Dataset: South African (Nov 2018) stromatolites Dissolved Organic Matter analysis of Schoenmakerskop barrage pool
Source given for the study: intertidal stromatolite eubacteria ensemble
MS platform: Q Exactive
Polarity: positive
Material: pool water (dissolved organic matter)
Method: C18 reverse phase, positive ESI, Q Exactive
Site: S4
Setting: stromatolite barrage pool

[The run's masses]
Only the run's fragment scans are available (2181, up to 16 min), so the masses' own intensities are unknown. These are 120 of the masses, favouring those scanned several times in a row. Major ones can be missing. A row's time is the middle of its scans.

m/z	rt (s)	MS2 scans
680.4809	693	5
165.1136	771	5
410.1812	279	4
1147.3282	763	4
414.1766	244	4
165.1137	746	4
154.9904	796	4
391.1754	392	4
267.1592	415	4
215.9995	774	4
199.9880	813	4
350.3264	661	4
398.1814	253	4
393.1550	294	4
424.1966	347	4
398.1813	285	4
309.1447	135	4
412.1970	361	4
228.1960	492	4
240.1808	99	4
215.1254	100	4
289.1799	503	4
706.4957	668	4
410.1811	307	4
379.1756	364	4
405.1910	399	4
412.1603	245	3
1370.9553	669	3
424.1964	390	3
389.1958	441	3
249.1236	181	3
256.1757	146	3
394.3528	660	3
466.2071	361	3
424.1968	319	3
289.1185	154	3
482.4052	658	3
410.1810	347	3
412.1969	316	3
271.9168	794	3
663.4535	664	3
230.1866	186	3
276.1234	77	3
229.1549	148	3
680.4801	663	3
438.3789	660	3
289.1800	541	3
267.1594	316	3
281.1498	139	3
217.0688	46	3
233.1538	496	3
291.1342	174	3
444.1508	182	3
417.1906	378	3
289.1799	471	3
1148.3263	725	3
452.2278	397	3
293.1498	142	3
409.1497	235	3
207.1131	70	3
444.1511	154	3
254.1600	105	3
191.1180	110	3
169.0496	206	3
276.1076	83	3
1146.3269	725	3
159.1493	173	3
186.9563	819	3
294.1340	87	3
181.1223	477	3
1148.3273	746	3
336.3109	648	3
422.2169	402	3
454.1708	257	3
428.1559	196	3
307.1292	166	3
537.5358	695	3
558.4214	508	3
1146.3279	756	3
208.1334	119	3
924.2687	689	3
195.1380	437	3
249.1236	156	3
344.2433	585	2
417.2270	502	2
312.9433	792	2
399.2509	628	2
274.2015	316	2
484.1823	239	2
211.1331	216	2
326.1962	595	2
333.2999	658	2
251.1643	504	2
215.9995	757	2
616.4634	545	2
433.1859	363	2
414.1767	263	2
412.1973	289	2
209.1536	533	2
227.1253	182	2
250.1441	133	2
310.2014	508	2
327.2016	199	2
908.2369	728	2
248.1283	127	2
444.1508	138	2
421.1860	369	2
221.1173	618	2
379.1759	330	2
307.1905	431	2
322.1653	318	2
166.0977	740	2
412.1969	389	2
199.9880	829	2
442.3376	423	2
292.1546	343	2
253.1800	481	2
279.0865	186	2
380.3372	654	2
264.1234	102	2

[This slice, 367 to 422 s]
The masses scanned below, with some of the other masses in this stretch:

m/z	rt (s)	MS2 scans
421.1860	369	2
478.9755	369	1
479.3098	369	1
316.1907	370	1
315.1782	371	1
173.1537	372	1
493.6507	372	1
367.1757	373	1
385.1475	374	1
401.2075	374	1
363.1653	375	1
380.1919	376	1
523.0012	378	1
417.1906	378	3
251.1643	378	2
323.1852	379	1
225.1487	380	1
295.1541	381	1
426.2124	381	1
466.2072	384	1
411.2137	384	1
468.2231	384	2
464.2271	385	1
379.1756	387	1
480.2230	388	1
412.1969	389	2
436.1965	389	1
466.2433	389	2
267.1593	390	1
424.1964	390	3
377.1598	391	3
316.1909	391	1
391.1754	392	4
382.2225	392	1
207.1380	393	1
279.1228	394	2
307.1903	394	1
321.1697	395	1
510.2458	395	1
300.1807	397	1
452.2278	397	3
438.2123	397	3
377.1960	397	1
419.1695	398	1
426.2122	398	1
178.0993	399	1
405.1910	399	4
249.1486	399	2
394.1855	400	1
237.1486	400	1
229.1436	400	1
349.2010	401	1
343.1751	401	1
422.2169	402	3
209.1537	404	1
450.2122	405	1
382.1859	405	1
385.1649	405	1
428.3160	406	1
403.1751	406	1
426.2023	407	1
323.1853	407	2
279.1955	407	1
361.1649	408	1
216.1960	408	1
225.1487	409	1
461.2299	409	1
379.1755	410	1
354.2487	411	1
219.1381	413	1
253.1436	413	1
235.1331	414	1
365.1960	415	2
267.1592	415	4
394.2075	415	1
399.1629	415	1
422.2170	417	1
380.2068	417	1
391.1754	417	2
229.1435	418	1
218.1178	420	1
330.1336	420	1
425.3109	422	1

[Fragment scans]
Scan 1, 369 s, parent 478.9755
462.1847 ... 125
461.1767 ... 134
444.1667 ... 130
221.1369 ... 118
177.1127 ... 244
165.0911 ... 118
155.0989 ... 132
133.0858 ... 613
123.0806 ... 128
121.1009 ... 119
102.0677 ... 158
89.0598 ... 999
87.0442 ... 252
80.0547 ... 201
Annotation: By mass alone: 165.0911 C10H13O2+, 123.0806 C8H11O+, 89.0598 C4H9O2+, 87.0442 C4H7O2+. Commonly read as 89.0598 (polyethylene glycol unit), though other structures fit. No formula scored well. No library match.

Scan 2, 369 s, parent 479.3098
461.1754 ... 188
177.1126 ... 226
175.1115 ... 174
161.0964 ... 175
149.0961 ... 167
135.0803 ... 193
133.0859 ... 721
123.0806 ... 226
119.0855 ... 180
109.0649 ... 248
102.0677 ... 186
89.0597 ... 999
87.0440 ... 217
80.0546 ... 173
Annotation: By mass alone: 149.0961 C10H13O+, 123.0806 C8H11O+, 119.0855 C9H11+, 109.0649 C7H9O+, 89.0597 C4H9O2+, 87.0440 C4H7O2+. Commonly read as 89.0597 (polyethylene glycol unit), though other structures fit. Tentative formulas, best first: C24H44N2NaO6+, score 0.13. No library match.

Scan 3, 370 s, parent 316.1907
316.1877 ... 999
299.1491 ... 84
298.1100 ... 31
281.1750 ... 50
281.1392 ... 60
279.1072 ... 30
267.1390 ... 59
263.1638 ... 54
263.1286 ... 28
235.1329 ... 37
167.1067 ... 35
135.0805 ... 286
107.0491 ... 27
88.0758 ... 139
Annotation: By mass alone: 167.1067 C10H15O2+, 107.0491 C7H7O+, 88.0758 C4H10NO+. Tentative formulas, best first: C19H26NO3+, score 0.34. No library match.

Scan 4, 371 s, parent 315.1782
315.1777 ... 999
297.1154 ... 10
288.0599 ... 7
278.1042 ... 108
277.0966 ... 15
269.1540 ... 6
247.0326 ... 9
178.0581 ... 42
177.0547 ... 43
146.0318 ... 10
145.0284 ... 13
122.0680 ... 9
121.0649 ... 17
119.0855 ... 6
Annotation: Ion formula C14H28NaO6+; adduct and structure open. Another ion of the same compound would help confirm this.

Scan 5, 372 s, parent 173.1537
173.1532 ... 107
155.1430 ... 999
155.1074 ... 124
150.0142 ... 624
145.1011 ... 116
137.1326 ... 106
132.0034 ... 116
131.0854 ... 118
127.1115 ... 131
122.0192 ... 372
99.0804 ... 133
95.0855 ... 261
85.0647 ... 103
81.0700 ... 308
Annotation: Likely formula C10H20O2 ([M+H]+, ion C10H21O2+).
Candidates for C10H20O2 [M+H]+, with the chance of each: 0.10 Terpin, CC1(O)CCC(C(C)(C)O)CC1; 0.04 4-hydroxydecan-2-one, CCCCCCC(O)CC(C)=O; 0.86 none of these
Peak assignments: 81.0700 C6H9+; 85.0647 C5H9O+ (C5H12O lost); 95.0855 C7H11+; 99.0804 C6H11O+ (C4H10O lost); 127.1115 C8H15O+ (C2H6O lost); 137.1326 C10H17+ (2 H2O lost); 155.1430 C10H19O+ (H2O lost); 173.1532 C10H21O2+ precursor

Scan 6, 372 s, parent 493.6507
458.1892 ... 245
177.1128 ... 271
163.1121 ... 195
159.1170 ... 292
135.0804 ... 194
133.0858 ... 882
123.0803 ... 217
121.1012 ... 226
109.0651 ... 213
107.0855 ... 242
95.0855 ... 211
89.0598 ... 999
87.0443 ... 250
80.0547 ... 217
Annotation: By mass alone: 163.1121 C11H15O+, 159.1170 C12H15+, 123.0803 C8H11O+, 109.0651 C7H9O+, 107.0855 C8H11+, 95.0855 C7H11+, 89.0598 C4H9O2+, 87.0443 C4H7O2+. Commonly read as 89.0598 (polyethylene glycol unit), though other structures fit. No formula scored well. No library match.

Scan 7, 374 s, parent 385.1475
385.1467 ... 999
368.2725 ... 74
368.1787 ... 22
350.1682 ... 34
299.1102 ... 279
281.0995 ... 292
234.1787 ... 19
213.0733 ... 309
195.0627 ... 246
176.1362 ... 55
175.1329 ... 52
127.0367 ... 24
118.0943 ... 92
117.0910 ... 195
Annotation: Tentatively CC(O)CC(=O)OC(C)CC(=O)OC(C)CC(=O)OC(C)CC(=O)O or a related isomer (C16H26O9, [M+Na]+).
Candidates for C16H26O9 [M+Na]+, with the chance of each: 0.40 CC(O)CC(=O)OC(C)CC(=O)OC(C)CC(=O)OC(C)CC(=O)O; 0.60 none of these
Peak assignments: 117.0910 C6H13O2+; 127.0367 C4H8NaO3+; 175.1329 C9H19O3+; 195.0627 C8H12NaO4+ (C8H14O5 lost); 213.0733 C8H14NaO5+ (C8H12O4 lost); 281.0995 C12H18NaO6+ (C4H8O3 lost); 299.1102 C12H20NaO7+ (C4H6O2 lost); 385.1467 C16H26NaO9+ precursor

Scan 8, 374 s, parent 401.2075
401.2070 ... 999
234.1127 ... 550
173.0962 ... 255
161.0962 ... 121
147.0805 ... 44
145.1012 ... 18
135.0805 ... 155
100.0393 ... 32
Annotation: Likely formula C22H28N2O5 ([M+H]+, ion C22H29N2O5+).
Candidates for C22H28N2O5 [M+H]+, with the chance of each: 0.20 CC(Cc1ccc(OCC2CNC(=O)O2)cc1)NCC(O)COc1ccccc1 (in silico); 0.80 none of these
Peak assignments: 100.0393 C4H6NO2+; 147.0805 C10H11O+; 161.0962 C11H13O+; 173.0962 C12H13O+; 234.1127 C13H16NO3+ (C9H13NO2 lost); 401.2070 C22H29N2O5+ precursor

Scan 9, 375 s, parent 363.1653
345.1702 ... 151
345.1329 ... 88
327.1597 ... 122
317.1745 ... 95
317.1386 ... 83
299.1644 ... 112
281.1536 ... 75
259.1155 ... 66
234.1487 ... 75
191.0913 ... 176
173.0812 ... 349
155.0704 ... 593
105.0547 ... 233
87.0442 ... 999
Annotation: Comes out with scan 7, and together they fit one molecule, C16H26O9, as [M+Na]+ there and [M+H]+ here. So this ion is probably C16H27O9+.
Candidates for C16H26O9 [M+H]+, with the chance of each: 0.50 CC(O)CC(=O)OC(C)CC(=O)OC(C)CC(=O)OC(C)CC(=O)O; 0.50 none of these
Peak assignments: 87.0442 C4H7O2+; 105.0547 C4H9O3+; 155.0704 C8H11O3+; 173.0812 C8H13O4+ (C8H14O5 lost); 191.0913 C8H15O5+ (C8H12O4 lost)

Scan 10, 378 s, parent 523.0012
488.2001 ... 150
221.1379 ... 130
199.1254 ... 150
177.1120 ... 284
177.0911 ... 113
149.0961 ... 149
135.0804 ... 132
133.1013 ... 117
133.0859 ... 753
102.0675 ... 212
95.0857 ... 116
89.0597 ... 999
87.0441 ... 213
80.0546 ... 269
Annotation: By mass alone: 149.0961 C10H13O+, 95.0857 C7H11+, 89.0597 C4H9O2+, 87.0441 C4H7O2+. Commonly read as 89.0597 (polyethylene glycol unit), though other structures fit. No formula scored well. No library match.

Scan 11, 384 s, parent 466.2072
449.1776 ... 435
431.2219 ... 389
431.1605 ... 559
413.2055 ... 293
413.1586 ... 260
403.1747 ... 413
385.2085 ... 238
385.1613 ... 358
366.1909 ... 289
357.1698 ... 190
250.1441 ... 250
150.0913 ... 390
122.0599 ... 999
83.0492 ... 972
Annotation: Ion formula C23H32NO9+; adduct and structure open.
Peak assignments: 83.0492 C5H7O+; 122.0599 C7H8NO+; 150.0913 C9H12NO+; 250.1441 C14H20NO3+; 357.1698 C21H25O5+ (C2H7NO4 lost); 366.1909 C19H28NO6+ (C4H4O3 lost); 403.1747 C22H27O7+ (CH5NO2 lost); 413.1586 C23H25O7+ (2 H2O + NH3 lost); 413.2055 C20H31NO8+•

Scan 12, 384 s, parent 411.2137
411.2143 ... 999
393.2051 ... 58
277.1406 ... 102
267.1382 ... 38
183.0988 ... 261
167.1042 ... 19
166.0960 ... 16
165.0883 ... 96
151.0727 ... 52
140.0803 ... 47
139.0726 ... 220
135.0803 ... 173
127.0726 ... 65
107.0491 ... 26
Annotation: Likely formula C21H26N6O3 ([M+H]+, ion C21H27N6O3+). Class: Benzene and substituted derivatives.
Candidates for C21H26N6O3 [M+H]+, with the chance of each: 0.21 CC(C)(c1ccc(O)cc1)c1ccc(OCC(O)CNc2nc(N)nc(N)n2)cc1 (in silico); 0.79 none of these
Peak assignments: 107.0491 C7H7O+; 165.0883 C6H9N6+; 167.1042 C6H11N6+; 183.0988 C6H11N6O+; 277.1406 C12H17N6O2+ (C9H10O lost); 411.2143 C21H27N6O3+ precursor

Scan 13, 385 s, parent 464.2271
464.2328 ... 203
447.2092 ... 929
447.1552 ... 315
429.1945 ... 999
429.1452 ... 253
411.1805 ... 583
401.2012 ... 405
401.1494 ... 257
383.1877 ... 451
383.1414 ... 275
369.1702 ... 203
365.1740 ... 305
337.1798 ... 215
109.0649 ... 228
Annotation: Likely formula C24H30O8 ([M+NH4]+, ion C24H34NO8+).
Peak assignments: 109.0649 C7H9O+; 337.1798 C22H25O3+; 365.1740 C23H25O4+; 369.1702 C22H25O5+; 411.1805 C24H27O6+ (2 H2O + NH3 lost); 464.2328 C24H34NO8+ precursor

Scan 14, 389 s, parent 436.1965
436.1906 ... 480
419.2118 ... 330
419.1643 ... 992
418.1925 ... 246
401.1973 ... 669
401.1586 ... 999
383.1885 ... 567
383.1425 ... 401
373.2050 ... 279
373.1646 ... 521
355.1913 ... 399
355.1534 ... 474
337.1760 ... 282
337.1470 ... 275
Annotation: Ion formula C22H30NO8+; adduct and structure open. Another ion of the same compound would help confirm this.
Peak assignments: 355.1534 C21H23O5+; 373.1646 C21H25O6+ (CH5NO2 lost); 401.1586 C22H25O7+ (H2O + NH3 lost)

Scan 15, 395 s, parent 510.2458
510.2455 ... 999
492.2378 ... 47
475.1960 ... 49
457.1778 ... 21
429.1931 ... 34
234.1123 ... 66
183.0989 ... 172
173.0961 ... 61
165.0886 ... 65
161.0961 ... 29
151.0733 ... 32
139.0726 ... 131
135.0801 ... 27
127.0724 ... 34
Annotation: Tentative formulas, best first: C27H37NNaO7+, score 0.44. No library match.

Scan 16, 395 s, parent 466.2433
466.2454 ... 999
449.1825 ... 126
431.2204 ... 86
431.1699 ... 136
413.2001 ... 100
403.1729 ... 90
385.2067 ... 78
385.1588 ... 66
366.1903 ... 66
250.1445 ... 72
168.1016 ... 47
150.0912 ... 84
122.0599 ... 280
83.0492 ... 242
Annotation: Ion formula probably C24H36NO8+.
Peak assignments: 83.0492 C5H7O+; 122.0599 C7H8NO+; 150.0912 C9H12NO+; 168.1016 C9H14NO2+; 250.1445 C14H20NO3+; 366.1903 C19H28NO6+ (C5H8O2 lost); 466.2454 C24H36NO8+ precursor

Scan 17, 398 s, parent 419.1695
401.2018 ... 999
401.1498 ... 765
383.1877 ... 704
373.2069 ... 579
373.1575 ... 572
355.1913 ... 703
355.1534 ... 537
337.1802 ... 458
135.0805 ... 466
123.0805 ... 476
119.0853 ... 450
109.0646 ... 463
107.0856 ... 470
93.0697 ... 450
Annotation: Ion formula probably C22H27O8+. This scan alone may not settle the call.
Peak assignments: 93.0697 C7H9+; 107.0856 C8H11+; 109.0646 C7H9O+; 119.0853 C9H11+; 123.0805 C8H11O+; 355.1534 C21H23O5+ (CH2O2 + H2O lost)

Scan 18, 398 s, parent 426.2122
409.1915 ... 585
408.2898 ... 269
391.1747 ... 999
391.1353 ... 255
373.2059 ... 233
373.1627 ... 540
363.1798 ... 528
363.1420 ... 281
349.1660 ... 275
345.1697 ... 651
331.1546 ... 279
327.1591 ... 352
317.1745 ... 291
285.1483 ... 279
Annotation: Likely formula C21H28O8 ([M+NH4]+, ion C21H32NO8+). This scan alone may not settle the call.
Peak assignments: 285.1483 C18H21O3+; 317.1745 C19H25O4+ (C2H7NO4 lost); 327.1591 C20H23O4+; 331.1546 C19H23O5+; 345.1697 C20H25O5+; 363.1798 C20H27O6+ (CH5NO2 lost); 391.1747 C21H27O7+ (H2O + NH3 lost)

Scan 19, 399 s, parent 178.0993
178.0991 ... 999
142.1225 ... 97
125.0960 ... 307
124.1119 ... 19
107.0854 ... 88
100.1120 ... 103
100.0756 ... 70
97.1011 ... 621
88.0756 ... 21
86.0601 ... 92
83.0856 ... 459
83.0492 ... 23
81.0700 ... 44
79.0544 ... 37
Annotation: Tentatively 8-chlorooctanamide, NC(=O)CCCCCCCCl (C8H16ClNO, [M+H]+).
Candidates for C8H16ClNO [M+H]+, with the chance of each: 0.64 8-chlorooctanamide, NC(=O)CCCCCCCCl; 0.36 none of these
Peak assignments: 79.0544 C6H7+; 81.0700 C6H9+; 83.0856 C6H11+ (C2H6ClNO lost); 86.0601 C4H8NO+ (C4H9Cl lost); 97.1011 C7H13+ (CH4ClNO lost); 100.0756 C5H10NO+ (C3H7Cl lost); 100.1120 C6H14N+ (C2H3ClO lost); 142.1225 C8H16NO+ (HCl lost); 178.0991 C8H17ClNO+ precursor

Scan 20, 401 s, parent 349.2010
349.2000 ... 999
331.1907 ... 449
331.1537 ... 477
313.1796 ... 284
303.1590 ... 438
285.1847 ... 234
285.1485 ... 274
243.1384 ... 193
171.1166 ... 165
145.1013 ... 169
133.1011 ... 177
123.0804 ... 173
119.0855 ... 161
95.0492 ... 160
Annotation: Likely formula C20H28O5 ([M+H]+, ion C20H29O5+).
Peak assignments: 95.0492 C6H7O+; 119.0855 C9H11+; 123.0804 C8H11O+; 145.1013 C11H13+; 171.1166 C13H15+ (C7H14O5 lost); 243.1384 C16H19O2+ (C4H10O3 lost); 285.1485 C18H21O3+; 285.1847 C19H25O2+ (CH2O2 + H2O lost); 303.1590 C18H23O4+ (C2H6O lost); 313.1796 C20H25O3+ (2 H2O lost); 331.1907 C20H27O4+ (H2O lost); 349.2000 C20H29O5+ precursor

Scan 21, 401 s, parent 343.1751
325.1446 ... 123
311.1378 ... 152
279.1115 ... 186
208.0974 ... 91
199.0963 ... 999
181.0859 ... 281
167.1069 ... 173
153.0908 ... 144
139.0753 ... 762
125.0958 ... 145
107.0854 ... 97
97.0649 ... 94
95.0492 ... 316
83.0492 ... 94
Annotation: Ion formula probably C17H27O7+.
Peak assignments: 83.0492 C5H7O+; 95.0492 C6H7O+; 97.0649 C6H9O+; 107.0854 C8H11+; 125.0958 C8H13O+; 139.0753 C8H11O2+; 153.0908 C9H13O2+ (C8H14O5 lost); 167.1069 C10H15O2+ (C7H12O5 lost); 181.0859 C10H13O3+ (C7H14O4 lost); 199.0963 C10H15O4+ (C7H12O3 lost)

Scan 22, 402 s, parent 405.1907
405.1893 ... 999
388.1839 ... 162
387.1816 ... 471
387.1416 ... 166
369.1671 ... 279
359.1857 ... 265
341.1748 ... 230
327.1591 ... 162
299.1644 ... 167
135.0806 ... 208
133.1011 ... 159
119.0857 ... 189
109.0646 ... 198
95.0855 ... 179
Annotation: Likely formula C22H28O7 ([M+H]+, ion C22H29O7+).
Peak assignments: 95.0855 C7H11+; 109.0646 C7H9O+; 119.0857 C9H11+; 299.1644 C19H23O3+ (C3H6O4 lost); 327.1591 C20H23O4+ (C2H6O3 lost); 341.1748 C21H25O4+ (CH2O2 + H2O lost); 359.1857 C21H27O5+ (CH2O2 lost); 405.1893 C22H29O7+ precursor

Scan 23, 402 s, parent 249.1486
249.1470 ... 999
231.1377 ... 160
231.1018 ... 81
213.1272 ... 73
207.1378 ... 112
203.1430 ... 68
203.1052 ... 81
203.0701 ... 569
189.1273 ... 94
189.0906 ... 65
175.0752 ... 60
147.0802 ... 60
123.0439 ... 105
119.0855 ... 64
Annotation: Likely formula C15H20O3 ([M+H]+, ion C15H21O3+).
Peak assignments: 119.0855 C9H11+ (C6H10O3 lost); 123.0439 C7H7O2+ (C8H14O lost); 147.0802 C10H11O+ (C5H10O2 lost); 175.0752 C11H11O2+ (C4H10O lost); 189.0906 C12H13O2+ (C3H8O lost); 189.1273 C13H17O+ (C2H4O2 lost); 203.1430 C14H19O+ (CH2O2 lost); 207.1378 C13H19O2+ (C2H2O lost); 213.1272 C15H17O+ (2 H2O lost); 231.1377 C15H19O2+ (H2O lost); 249.1470 C15H21O3+ precursor

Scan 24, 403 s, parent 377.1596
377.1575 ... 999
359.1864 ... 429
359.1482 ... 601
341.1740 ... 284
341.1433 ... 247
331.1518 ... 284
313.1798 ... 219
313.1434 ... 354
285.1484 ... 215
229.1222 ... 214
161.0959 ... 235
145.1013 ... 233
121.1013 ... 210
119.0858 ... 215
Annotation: Likely formula C20H24O7 ([M+H]+, ion C20H25O7+).
Peak assignments: 119.0858 C9H11+; 145.1013 C11H13+; 161.0959 C11H13O+; 229.1222 C15H17O2+ (C5H8O5 lost); 285.1484 C18H21O3+ (C2H4O4 lost); 313.1434 C19H21O4+ (CH2O2 + H2O lost); 359.1482 C20H23O6+ (H2O lost); 377.1575 C20H25O7+ precursor

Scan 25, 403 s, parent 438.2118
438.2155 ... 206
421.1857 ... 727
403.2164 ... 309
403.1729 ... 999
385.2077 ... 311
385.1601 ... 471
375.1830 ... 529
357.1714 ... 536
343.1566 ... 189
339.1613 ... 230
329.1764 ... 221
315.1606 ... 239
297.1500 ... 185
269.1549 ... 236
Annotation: Ion formula probably C22H32NO8+. This scan alone may not settle the call.

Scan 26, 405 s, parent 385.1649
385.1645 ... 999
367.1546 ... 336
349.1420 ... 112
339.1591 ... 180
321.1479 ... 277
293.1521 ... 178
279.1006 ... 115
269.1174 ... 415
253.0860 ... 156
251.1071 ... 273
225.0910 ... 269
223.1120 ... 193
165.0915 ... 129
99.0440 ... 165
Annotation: Ion formula C22H25O6+; adduct and structure open.
Peak assignments: 99.0440 C5H7O2+; 165.0915 C10H13O2+; 223.1120 C16H15O+ (C6H10O5 lost); 225.0910 C15H13O2+ (C7H12O4 lost); 251.1071 C17H15O2+ (C5H10O4 lost); 253.0860 C16H13O3+ (C6H12O3 lost); 269.1174 C17H17O3+ (C5H8O3 lost); 279.1006 C18H15O3+ (C4H10O3 lost); 321.1479 C21H21O3+ (CH2O2 + H2O lost); 339.1591 C21H23O4+ (CH2O2 lost); 367.1546 C22H23O5+ (H2O lost); 385.1645 C22H25O6+ precursor

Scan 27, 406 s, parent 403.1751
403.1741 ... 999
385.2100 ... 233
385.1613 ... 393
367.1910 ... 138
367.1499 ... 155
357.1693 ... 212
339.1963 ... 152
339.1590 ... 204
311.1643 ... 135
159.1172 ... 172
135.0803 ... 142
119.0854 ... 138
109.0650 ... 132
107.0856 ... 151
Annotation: Likely formula C22H26O7 ([M+H]+, ion C22H27O7+). This scan alone may not settle the call.
Peak assignments: 107.0856 C8H11+; 109.0650 C7H9O+; 119.0854 C9H11+; 159.1172 C12H15+; 311.1643 C20H23O3+ (C2H4O4 lost); 339.1590 C21H23O4+ (CH2O2 + H2O lost); 357.1693 C21H25O5+ (CH2O2 lost); 403.1741 C22H27O7+ precursor

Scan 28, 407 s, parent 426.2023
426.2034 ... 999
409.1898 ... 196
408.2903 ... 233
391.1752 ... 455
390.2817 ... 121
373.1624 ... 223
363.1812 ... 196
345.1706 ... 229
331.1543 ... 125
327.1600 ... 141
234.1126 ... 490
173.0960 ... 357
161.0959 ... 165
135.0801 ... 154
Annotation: Ion formula C23H28N3O5+; adduct and structure open. This scan alone may not settle the call.
Peak assignments: 161.0959 C11H13O+; 173.0960 C12H13O+; 234.1126 C13H16NO3+ (C10H12N2O2 lost); 327.1600 C20H23O4+ (C3H5N3O lost); 331.1543 C19H23O5+ (C4H5N3 lost); 345.1706 C20H25O5+ (C3H3N3 lost); 373.1624 C19H23N3O5+•; 426.2034 C23H28N3O5+ precursor

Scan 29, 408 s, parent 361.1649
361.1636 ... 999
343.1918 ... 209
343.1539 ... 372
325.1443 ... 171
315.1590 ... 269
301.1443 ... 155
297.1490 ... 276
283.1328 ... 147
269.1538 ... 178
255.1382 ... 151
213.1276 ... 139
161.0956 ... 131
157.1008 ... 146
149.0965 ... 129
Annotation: Ion formula C20H25O6+; adduct and structure open. This scan alone may not settle the call.
Peak assignments: 149.0965 C10H13O+; 157.1008 C12H13+; 161.0956 C11H13O+; 213.1276 C15H17O+ (C5H8O5 lost); 255.1382 C17H19O2+ (C3H6O4 lost); 269.1538 C18H21O2+ (C2H4O4 lost); 283.1328 C18H19O3+ (C2H6O3 lost); 297.1490 C19H21O3+ (CH2O2 + H2O lost); 301.1443 C18H21O4+ (C2H4O2 lost); 315.1590 C19H23O4+ (CH2O2 lost); 325.1443 C20H21O4+ (2 H2O lost); 343.1539 C20H23O5+ (H2O lost); 361.1636 C20H25O6+ precursor

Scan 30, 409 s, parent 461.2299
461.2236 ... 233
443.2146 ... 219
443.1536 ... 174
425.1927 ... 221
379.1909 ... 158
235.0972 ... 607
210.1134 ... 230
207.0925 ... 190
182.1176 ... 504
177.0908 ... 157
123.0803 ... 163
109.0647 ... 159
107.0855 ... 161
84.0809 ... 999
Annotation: Tentatively O=CCCCC(=O)NC1(C(=O)NCc2ccc(-c3ccccc3-c3nn[nH]n3)cc2)CCCC1 or a related isomer (C25H28N6O3, [M+H]+).
Peak assignments: 84.0809 C5H10N+; 107.0855 C8H11+; 109.0647 C7H9O+; 123.0803 C8H11O+; 177.0908 C11H13O2+; 182.1176 C10H16NO2+; 207.0925 C14H11N2+; 210.1134 C11H16NO3+; 235.0972 C14H11N4+

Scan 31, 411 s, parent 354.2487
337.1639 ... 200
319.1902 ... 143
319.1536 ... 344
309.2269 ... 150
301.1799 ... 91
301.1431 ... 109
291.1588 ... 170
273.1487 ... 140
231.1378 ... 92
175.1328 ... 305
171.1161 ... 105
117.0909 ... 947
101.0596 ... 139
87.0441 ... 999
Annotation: Likely formula C16H32O7 ([M+NH4]+, ion C16H36NO7+).
Peak assignments: 87.0441 C4H7O2+; 101.0596 C5H9O2+; 117.0909 C6H13O2+; 171.1161 C13H15+; 175.1328 C9H19O3+ (C7H17NO4 lost); 309.2269 C15H33O6+ (CH3NO lost)

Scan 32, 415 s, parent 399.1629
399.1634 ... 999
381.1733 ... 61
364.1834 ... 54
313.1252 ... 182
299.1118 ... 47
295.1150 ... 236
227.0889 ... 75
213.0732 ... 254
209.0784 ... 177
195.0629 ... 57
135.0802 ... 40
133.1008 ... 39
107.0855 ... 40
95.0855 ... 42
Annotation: Likely formula C17H28O9 ([M+Na]+, ion C17H28NaO9+).
Candidates for C17H28O9 [M+Na]+, with the chance of each: 0.10 COC(=O)CC(C)OC(=O)CC(C)OC(=O)CC(C)OC(=O)CC(C)O (in silico); 0.90 none of these
Peak assignments: 95.0855 C7H11+; 107.0855 C8H11+; 195.0629 C8H12NaO4+; 209.0784 C9H14NaO4+ (C8H14O5 lost); 213.0732 C8H14NaO5+ (C9H14O4 lost); 227.0889 C9H16NaO5+ (C8H12O4 lost); 295.1150 C13H20NaO6+ (C4H8O3 lost); 299.1118 C14H19O7+; 313.1252 C13H22NaO7+ (C4H6O2 lost); 399.1634 C17H28NaO9+ precursor

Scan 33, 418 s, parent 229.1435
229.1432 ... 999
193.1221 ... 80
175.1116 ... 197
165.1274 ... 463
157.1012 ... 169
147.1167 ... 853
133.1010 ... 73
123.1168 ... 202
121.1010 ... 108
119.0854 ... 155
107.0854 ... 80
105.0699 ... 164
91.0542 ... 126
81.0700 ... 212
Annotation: Level 3: C12H20O4 | [M+H]+ | FA 12:2;O2 or isomer.
Peak assignments: 81.0700 C6H9+ (C6H12O4 lost); 91.0542 C7H7+; 105.0699 C8H9+; 107.0854 C8H11+ (C4H10O4 lost); 119.0854 C9H11+; 123.1168 C9H15+ (C3H6O4 lost); 147.1167 C11H15+; 157.1012 C12H13+; 165.1274 C11H17O+ (CH2O2 + H2O lost); 175.1116 C12H15O+ (3 H2O lost); 193.1221 C12H17O2+ (2 H2O lost); 229.1432 C12H21O4+ precursor

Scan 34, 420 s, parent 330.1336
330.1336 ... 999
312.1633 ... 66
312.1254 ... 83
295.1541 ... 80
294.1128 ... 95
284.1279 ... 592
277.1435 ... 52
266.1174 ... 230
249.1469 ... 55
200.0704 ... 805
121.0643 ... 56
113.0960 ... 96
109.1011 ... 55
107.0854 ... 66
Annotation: Ion formula C18H20NO5+; adduct and structure open.
Peak assignments: 107.0854 C8H11+; 109.1011 C8H13+; 113.0960 C7H13O+; 121.0643 C8H9O+; 200.0704 C12H10NO2+ (C6H10O3 lost); 266.1174 C17H16NO2+ (CH2O2 + H2O lost); 284.1279 C17H18NO3+ (CH2O2 lost); 294.1128 C18H16NO3+ (2 H2O lost); 330.1336 C18H20NO5+ precursor

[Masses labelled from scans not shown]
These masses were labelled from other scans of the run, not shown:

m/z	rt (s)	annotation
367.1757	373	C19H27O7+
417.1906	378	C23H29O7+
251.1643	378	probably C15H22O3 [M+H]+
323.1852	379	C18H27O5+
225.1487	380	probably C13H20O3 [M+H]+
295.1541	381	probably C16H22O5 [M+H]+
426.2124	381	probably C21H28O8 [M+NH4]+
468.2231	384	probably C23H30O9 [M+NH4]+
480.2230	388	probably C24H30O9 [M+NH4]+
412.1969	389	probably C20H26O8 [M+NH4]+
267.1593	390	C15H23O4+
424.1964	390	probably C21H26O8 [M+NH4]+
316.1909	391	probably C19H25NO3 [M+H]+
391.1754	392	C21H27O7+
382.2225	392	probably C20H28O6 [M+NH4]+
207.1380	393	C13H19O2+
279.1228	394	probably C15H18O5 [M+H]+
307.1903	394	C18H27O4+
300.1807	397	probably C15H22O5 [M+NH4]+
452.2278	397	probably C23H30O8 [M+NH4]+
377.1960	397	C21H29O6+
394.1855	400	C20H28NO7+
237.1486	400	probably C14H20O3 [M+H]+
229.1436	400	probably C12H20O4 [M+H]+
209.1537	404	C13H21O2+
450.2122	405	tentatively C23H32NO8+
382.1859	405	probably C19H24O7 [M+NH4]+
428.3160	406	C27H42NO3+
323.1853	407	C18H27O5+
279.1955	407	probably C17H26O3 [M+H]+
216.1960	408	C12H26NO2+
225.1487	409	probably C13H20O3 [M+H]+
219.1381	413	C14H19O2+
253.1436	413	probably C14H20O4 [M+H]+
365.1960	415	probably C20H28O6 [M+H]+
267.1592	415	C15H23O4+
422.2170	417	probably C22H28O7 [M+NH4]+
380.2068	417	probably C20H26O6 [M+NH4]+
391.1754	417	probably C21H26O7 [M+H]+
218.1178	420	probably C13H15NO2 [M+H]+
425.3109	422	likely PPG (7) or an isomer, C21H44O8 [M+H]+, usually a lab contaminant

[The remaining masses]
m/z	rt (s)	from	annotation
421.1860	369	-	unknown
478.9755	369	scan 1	unknown
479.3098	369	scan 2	unknown
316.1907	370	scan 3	unknown
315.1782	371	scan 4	probably C14H28NaO6+
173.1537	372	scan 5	probably C10H20O2 [M+H]+
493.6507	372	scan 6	unknown
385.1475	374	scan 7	tentatively CC(O)CC(=O)OC(C)CC(=O)OC(C)CC(=O)OC(C)CC(=O)O or an isomer, C16H26O9 [M+Na]+
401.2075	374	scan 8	probably C22H28N2O5 [M+H]+
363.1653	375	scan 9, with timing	probably [M+H]+ of the molecule that gives 385.1475 (C16H26O9)
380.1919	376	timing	probably [M+NH4]+ of the molecule that gives 385.1475 (C16H26O9)
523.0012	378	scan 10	unknown
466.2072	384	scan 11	C23H32NO9+
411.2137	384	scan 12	probably C21H26N6O3 [M+H]+
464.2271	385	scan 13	probably C24H30O8 [M+NH4]+
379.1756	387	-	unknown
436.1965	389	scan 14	probably C22H30NO8+
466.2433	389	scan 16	tentatively C24H36NO8+
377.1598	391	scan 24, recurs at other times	probably C20H24O7 [M+H]+ (perhaps background, or a peak's tail)
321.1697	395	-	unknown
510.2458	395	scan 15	unknown
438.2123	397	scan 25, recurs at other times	tentatively C22H32NO8+ (perhaps background, or a peak's tail)
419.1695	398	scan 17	tentatively C22H27O8+
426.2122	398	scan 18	probably C21H28O8 [M+NH4]+
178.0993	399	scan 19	tentatively 8-chlorooctanamide, C8H16ClNO [M+H]+
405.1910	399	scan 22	probably C22H28O7 [M+H]+
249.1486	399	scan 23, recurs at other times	probably C15H20O3 [M+H]+ (perhaps background, or a peak's tail)
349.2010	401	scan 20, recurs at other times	probably C20H28O5 [M+H]+ (perhaps background, or a peak's tail)
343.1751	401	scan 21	tentatively C17H27O7+
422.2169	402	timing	probably [M+NH4]+ of the molecule that gives 405.1910 (C22H28O7)
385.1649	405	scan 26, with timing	probably [M+H-H2O]+ of the molecule that gives 403.1751 (C22H26O7)
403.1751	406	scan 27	probably C22H26O7 [M+H]+
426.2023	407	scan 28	probably C23H28N3O5+
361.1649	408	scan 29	probably C20H25O6+
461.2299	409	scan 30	tentatively O=CCCCC(=O)NC1(C(=O)NCc2ccc(-c3ccccc3-c3nn[nH]n3)cc2)CCCC1 or an isomer, C25H28N6O3 [M+H]+
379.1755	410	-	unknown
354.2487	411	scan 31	probably C16H32O7 [M+NH4]+
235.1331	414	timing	probably [M+H-H2O]+ of the molecule that gives 253.1436 (C14H20O4)
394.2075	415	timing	probably [M+NH4]+ of the molecule that gives 399.1629 (C17H28O9)
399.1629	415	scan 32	probably C17H28O9 [M+Na]+
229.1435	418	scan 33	tentatively FA 12:2;O2 or an isomer, C12H20O4 [M+H]+
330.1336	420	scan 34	C18H20NO5+

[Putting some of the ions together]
- At 374 s, 3 masses probably come from one molecule, tentatively CC(O)CC(=O)OC(C)CC(=O)OC(C)CC(=O)OC(C)CC(=O)O or an isomer (C16H26O9): 385.1475 [M+Na]+, 363.1653 [M+H]+ and 380.1919 [M+NH4]+.
- At 399 s, 2 masses probably come from one molecule, C22H28O7: 405.1910 [M+H]+ and 422.2169 [M+NH4]+.
- At 406 s, 2 masses probably come from one molecule, C22H26O7: 403.1751 [M+H]+ and 385.1649 [M+H-H2O]+.
- At 413 s, 2 masses probably come from one molecule, C14H20O4: 253.1436 [M+H]+ and 235.1331 [M+H-H2O]+.
- At 415 s, 2 masses probably come from one molecule, C17H28O9: 399.1629 [M+Na]+ and 394.2075 [M+NH4]+.